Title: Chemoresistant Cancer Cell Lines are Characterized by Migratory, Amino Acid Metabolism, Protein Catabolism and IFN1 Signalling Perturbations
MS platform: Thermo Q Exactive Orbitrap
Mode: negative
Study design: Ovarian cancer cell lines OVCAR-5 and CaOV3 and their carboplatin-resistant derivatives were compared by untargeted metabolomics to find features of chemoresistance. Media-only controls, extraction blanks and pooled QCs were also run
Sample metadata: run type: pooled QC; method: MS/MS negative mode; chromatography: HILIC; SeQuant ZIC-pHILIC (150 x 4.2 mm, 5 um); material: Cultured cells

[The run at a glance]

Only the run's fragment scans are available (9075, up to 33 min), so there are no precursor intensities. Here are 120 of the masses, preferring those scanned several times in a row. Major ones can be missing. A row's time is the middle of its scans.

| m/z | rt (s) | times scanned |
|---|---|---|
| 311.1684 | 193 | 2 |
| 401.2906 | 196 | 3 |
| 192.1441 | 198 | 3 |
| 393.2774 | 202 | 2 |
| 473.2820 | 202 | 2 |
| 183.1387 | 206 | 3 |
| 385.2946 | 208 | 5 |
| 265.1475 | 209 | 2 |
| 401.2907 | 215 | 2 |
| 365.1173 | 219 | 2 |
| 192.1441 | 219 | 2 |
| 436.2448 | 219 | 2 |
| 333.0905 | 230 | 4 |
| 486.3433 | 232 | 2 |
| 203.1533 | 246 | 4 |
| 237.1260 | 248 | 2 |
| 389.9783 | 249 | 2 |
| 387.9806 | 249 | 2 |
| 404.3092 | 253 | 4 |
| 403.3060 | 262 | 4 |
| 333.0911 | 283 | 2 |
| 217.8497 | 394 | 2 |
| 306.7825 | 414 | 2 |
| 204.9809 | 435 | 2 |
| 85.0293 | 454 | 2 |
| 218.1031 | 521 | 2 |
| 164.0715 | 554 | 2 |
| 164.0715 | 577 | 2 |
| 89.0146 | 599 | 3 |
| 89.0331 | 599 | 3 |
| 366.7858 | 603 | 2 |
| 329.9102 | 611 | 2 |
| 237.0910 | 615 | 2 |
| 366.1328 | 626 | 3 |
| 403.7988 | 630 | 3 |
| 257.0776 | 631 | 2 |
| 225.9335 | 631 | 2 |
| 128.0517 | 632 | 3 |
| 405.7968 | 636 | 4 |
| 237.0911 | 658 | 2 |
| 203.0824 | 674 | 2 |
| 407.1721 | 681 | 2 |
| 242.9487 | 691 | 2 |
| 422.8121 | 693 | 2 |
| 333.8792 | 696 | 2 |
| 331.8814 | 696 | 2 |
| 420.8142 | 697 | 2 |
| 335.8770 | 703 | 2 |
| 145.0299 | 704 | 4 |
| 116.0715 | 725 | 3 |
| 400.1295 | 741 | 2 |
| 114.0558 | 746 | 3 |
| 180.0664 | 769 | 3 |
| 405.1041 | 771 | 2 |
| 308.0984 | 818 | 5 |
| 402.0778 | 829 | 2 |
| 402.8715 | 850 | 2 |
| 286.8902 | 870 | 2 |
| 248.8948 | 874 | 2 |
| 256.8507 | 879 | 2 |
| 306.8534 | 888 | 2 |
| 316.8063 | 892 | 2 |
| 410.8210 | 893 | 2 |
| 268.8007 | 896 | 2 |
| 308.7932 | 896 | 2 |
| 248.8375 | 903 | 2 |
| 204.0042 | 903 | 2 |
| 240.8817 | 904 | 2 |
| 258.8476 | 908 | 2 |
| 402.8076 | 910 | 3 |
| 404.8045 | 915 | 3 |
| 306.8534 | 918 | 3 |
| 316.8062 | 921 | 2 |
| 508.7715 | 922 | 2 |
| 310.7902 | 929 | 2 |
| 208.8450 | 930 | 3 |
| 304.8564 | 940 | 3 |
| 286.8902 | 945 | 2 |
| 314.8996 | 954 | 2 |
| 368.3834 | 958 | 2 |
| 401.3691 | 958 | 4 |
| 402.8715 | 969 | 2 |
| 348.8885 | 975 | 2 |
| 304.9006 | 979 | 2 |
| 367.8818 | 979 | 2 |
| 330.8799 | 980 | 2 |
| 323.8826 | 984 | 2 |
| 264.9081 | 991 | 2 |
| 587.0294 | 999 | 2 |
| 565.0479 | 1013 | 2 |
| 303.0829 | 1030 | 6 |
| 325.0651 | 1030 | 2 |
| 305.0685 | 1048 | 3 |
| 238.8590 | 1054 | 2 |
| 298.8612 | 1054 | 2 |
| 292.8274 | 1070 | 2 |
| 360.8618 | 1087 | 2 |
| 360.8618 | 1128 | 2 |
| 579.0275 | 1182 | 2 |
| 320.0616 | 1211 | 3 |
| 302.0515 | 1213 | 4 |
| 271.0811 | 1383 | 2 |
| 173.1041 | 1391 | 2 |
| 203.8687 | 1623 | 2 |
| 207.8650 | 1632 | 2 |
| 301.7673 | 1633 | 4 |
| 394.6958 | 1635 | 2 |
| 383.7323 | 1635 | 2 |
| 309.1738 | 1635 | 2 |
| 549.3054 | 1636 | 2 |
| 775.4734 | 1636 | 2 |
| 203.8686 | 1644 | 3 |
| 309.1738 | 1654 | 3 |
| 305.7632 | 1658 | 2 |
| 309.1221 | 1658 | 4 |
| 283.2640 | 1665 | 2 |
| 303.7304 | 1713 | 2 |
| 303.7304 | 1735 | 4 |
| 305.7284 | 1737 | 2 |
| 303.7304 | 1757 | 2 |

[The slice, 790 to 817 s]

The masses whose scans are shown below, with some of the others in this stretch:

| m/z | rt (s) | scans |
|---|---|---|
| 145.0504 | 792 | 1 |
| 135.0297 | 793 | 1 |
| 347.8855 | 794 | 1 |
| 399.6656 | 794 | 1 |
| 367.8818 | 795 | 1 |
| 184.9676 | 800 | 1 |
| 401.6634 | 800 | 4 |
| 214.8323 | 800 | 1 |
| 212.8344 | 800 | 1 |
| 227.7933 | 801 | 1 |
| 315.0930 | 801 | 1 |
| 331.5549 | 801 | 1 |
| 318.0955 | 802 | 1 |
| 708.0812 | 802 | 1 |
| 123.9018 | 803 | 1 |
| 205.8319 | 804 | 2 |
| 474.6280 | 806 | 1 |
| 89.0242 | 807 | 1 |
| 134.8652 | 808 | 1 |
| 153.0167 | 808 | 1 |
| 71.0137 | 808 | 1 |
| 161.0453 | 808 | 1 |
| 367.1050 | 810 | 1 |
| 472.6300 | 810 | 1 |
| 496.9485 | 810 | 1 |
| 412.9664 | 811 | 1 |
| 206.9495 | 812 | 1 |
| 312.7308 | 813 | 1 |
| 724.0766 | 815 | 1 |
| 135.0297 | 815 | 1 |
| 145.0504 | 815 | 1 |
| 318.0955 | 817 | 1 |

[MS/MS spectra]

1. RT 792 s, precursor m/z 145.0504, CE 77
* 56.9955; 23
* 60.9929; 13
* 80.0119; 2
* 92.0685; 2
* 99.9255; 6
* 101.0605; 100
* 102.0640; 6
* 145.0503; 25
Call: The ion is C6H9O4-.
Peak formulas, by exact mass: 145.0503: C6H9O4- (precursor); 101.0605: C5H9O2- loss of CO2; 60.9929: CHO3- loss of C5H8O

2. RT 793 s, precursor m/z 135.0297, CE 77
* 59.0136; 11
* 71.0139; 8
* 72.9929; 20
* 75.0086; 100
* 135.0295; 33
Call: The ion is C4H7O5-. Class: Organooxygen compounds.
Peak formulas, by exact mass: 135.0295: C4H7O5- (precursor); 75.0086: C2H3O3- loss of C2H4O2; 72.9929: C2HO3- loss of C2H6O2; 71.0139: C3H3O2- loss of CH2O2 + H2O; 59.0136: C2H3O2- loss of C2H4O3

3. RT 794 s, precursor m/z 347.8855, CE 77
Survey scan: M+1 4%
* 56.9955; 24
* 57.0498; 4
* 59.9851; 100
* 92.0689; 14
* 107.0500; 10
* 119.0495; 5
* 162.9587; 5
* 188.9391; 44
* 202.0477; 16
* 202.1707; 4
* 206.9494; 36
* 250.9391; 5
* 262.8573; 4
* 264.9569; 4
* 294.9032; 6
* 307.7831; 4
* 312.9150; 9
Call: Reads as inorganic or metal-containing ion.

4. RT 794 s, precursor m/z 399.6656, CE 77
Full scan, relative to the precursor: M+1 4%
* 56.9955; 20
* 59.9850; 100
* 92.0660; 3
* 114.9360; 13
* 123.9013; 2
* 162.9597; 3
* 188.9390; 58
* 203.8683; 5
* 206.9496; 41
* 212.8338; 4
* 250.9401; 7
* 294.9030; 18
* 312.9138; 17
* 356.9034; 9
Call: Reads as inorganic or metal-containing ion.

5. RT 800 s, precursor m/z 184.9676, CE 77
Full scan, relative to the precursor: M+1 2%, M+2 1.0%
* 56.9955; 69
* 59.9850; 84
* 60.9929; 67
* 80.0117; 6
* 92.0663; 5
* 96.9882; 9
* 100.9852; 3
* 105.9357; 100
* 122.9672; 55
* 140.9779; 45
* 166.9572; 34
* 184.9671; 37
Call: Losses from the precursor: H2O to 166.9572, CO2 to 140.9779. Formula: undetermined. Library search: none.

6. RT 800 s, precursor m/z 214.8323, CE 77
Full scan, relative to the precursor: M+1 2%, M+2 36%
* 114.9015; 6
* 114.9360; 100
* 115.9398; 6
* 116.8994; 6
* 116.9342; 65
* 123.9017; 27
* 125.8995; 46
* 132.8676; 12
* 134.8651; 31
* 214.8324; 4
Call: Reads as inorganic or metal-containing ion.

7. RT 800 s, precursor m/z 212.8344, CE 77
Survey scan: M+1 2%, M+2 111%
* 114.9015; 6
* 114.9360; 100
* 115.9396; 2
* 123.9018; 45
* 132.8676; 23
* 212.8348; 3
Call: Reads as inorganic or metal-containing ion.

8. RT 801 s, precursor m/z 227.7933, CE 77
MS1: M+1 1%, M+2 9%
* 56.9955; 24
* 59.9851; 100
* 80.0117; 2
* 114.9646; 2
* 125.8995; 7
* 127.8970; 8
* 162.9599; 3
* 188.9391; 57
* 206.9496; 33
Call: Reads as inorganic or metal-containing ion.

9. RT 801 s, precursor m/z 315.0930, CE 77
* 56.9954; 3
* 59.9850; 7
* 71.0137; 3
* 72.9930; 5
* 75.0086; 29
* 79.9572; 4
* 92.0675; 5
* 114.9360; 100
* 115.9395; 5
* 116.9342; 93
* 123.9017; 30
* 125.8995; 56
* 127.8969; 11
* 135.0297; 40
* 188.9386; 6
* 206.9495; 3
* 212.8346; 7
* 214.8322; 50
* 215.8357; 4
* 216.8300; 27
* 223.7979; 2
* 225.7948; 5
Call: Losses from the precursor: C6H12O6 to 135.0297. Formula: undetermined. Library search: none. The spectrum may be mixed.

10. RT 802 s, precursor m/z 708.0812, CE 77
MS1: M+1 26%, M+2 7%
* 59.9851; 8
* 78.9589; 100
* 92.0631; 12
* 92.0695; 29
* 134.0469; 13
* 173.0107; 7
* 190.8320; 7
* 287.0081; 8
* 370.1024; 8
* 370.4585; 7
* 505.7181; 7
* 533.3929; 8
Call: Formula: undetermined. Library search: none.

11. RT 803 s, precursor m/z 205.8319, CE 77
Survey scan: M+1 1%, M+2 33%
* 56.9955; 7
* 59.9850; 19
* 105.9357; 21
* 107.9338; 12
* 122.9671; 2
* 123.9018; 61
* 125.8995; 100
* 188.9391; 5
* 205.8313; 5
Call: Reads as inorganic or metal-containing ion.

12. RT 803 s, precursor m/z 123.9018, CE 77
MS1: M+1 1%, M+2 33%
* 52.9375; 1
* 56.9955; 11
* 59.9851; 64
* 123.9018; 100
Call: Reads as inorganic or metal-containing ion.

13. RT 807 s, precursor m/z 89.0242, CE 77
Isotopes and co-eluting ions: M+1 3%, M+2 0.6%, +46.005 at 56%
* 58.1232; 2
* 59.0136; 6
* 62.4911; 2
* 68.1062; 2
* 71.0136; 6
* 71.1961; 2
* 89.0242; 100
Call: Likely formula C3H6O3 ([M-H]-, ion C3H5O3-).
Peak formulas, by exact mass: 89.0242: C3H5O3- (precursor); 71.0136: C3H3O2- loss of H2O; 59.0136: C2H3O2- loss of CH2O
Candidates for C3H6O3 [M-H]-, with the chance of each: Glyceraldehyde, O=CC(O)CO (36%); Lactic acid, CC(O)C(=O)O (8%); 3-hydroxypropionic acid, O=C(O)CCO (5%); 3-(hydroxymethyl)oxiran-2-ol, OCC1OC1O (4%); something else (47%)

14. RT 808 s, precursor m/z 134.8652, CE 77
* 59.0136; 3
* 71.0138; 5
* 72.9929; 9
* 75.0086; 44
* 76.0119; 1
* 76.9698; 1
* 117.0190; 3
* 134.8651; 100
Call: Formula: undetermined. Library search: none.

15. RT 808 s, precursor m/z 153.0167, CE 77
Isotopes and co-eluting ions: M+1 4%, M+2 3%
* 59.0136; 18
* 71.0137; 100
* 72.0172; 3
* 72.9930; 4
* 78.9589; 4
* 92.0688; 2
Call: Formula: undetermined. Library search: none.

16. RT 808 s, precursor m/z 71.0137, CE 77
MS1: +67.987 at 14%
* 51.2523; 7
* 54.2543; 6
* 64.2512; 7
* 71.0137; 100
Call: The ion is C3H3O2-. Another ion of the same compound would help confirm this.

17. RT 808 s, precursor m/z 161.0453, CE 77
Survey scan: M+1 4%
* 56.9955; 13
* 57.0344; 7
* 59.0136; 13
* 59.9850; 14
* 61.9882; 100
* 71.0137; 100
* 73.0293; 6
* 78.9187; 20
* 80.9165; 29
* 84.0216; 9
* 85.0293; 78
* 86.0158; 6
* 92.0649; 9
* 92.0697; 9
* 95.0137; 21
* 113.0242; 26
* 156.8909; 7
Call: Ion formula probably C6H9O5-.
Peak formulas, by exact mass: 113.0242: C5H5O3- loss of CH4O2; 95.0137: C5H3O2-; 85.0293: C4H5O2- loss of C2H4O3; 73.0293: C3H5O2- loss of C3H4O3; 71.0137: C3H3O2- loss of C3H6O3; 59.0136: C2H3O2-; 57.0344: C3H5O-

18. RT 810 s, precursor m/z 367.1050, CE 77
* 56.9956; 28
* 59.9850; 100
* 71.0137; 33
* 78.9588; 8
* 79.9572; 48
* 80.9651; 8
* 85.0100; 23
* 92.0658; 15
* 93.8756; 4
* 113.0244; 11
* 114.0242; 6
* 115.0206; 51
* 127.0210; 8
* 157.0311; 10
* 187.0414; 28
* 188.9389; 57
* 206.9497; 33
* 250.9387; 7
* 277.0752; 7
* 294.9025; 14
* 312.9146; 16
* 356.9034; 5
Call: Formula: undetermined. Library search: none. The spectrum may be mixed.

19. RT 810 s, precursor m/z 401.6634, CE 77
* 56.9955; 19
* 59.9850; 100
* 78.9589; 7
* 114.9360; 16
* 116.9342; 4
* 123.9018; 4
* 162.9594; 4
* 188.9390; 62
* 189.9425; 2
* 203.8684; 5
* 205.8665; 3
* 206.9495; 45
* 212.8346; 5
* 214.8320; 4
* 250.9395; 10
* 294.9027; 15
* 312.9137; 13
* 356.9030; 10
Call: Reads as inorganic or metal-containing ion. The spectrum may be mixed.

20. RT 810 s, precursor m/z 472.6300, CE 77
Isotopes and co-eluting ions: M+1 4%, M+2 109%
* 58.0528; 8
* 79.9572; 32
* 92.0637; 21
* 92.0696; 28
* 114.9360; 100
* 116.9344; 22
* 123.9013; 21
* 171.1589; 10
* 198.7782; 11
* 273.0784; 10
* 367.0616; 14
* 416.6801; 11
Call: Reads as inorganic or metal-containing ion.

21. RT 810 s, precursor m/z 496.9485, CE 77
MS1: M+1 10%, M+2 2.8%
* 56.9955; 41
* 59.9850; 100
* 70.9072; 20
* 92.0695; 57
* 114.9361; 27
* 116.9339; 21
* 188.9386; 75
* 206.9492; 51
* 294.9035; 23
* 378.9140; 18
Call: Reads as inorganic or metal-containing ion.

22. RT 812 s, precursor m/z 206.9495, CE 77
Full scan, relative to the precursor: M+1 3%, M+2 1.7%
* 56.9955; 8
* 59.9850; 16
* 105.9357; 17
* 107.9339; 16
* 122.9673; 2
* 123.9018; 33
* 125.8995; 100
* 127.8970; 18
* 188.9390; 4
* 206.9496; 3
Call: Reads as inorganic or metal-containing ion.

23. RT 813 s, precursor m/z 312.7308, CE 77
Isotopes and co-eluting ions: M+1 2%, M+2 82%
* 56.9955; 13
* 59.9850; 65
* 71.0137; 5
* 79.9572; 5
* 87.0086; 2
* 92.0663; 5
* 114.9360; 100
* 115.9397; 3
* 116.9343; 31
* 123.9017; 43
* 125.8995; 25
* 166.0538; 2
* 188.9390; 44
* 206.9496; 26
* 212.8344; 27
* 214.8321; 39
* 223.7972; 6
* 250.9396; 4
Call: Reads as inorganic or metal-containing ion.

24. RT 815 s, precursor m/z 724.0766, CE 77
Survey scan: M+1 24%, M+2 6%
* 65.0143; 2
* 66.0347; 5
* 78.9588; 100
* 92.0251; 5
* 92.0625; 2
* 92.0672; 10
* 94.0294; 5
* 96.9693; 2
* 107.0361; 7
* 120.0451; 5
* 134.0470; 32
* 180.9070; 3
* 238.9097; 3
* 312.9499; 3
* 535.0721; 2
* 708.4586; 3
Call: Formula: undetermined. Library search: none.

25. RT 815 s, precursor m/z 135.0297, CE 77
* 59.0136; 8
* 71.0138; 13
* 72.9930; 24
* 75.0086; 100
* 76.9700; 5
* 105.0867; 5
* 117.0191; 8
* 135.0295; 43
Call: C4H8O5, seen as [M-H]-. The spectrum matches Threonic acid, O=C(O)C(O)C(O)CO (MSI level 2).
Peak formulas, by exact mass: 135.0295: C4H7O5- (precursor); 117.0191: C4H5O4- loss of H2O; 75.0086: C2H3O3- loss of C2H4O2; 72.9930: C2HO3- loss of C2H6O2; 71.0138: C3H3O2- loss of CH2O2 + H2O; 59.0136: C2H3O2- acetate or sugar cross-ring ion

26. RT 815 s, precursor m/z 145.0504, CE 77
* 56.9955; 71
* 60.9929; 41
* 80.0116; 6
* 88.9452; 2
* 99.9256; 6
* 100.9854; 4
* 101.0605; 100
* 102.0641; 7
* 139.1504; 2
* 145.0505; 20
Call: The ion is C6H9O4-.
Peak formulas, by exact mass: 145.0505: C6H9O4- (precursor); 101.0605: C5H9O2- loss of CO2; 60.9929: CHO3- loss of C5H8O

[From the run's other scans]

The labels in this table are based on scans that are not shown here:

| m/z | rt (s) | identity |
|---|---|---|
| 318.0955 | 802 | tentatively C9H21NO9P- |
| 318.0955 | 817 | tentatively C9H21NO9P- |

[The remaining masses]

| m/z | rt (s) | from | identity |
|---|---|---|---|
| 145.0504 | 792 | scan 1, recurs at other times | C6H9O4- (perhaps background, or a peak's tail) |
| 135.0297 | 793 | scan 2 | C4H7O5- |
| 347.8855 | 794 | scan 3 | probably an inorganic or metal-containing ion |
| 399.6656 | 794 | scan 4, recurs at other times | probably an inorganic or metal-containing ion (perhaps background, or a peak's tail) |
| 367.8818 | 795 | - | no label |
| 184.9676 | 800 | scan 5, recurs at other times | no label (perhaps background, or a peak's tail) |
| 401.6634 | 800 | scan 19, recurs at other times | probably an inorganic or metal-containing ion (perhaps background, or a peak's tail) |
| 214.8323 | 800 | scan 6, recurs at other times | probably an inorganic or metal-containing ion (perhaps background, or a peak's tail) |
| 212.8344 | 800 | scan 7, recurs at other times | probably an inorganic or metal-containing ion (perhaps background, or a peak's tail) |
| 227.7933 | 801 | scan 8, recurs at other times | probably an inorganic or metal-containing ion (perhaps background, or a peak's tail) |
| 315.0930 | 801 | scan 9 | no label |
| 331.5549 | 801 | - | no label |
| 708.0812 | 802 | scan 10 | no label |
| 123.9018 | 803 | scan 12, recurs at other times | probably an inorganic or metal-containing ion (perhaps background, or a peak's tail) |
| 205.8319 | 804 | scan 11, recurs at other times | probably an inorganic or metal-containing ion (perhaps background, or a peak's tail) |
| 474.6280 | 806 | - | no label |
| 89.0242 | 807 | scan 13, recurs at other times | probably C3H6O3 [M-H]- (perhaps background, or a peak's tail) |
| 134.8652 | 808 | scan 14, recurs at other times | no label (perhaps background, or a peak's tail) |
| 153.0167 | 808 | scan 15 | no label |
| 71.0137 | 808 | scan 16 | probably C3H3O2- |
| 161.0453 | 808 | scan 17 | tentatively C6H9O5- |
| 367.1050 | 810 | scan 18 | no label |
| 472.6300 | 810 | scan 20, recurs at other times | probably an inorganic or metal-containing ion (perhaps background, or a peak's tail) |
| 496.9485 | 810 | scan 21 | probably an inorganic or metal-containing ion |
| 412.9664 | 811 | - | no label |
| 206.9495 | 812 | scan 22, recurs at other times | probably an inorganic or metal-containing ion (perhaps background, or a peak's tail) |
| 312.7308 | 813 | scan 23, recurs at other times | probably an inorganic or metal-containing ion (perhaps background, or a peak's tail) |
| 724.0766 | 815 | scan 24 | no label |
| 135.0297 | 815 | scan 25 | putatively Threonic acid, C4H8O5 [M-H]- |
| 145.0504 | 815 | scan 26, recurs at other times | C6H9O4- (perhaps background, or a peak's tail) |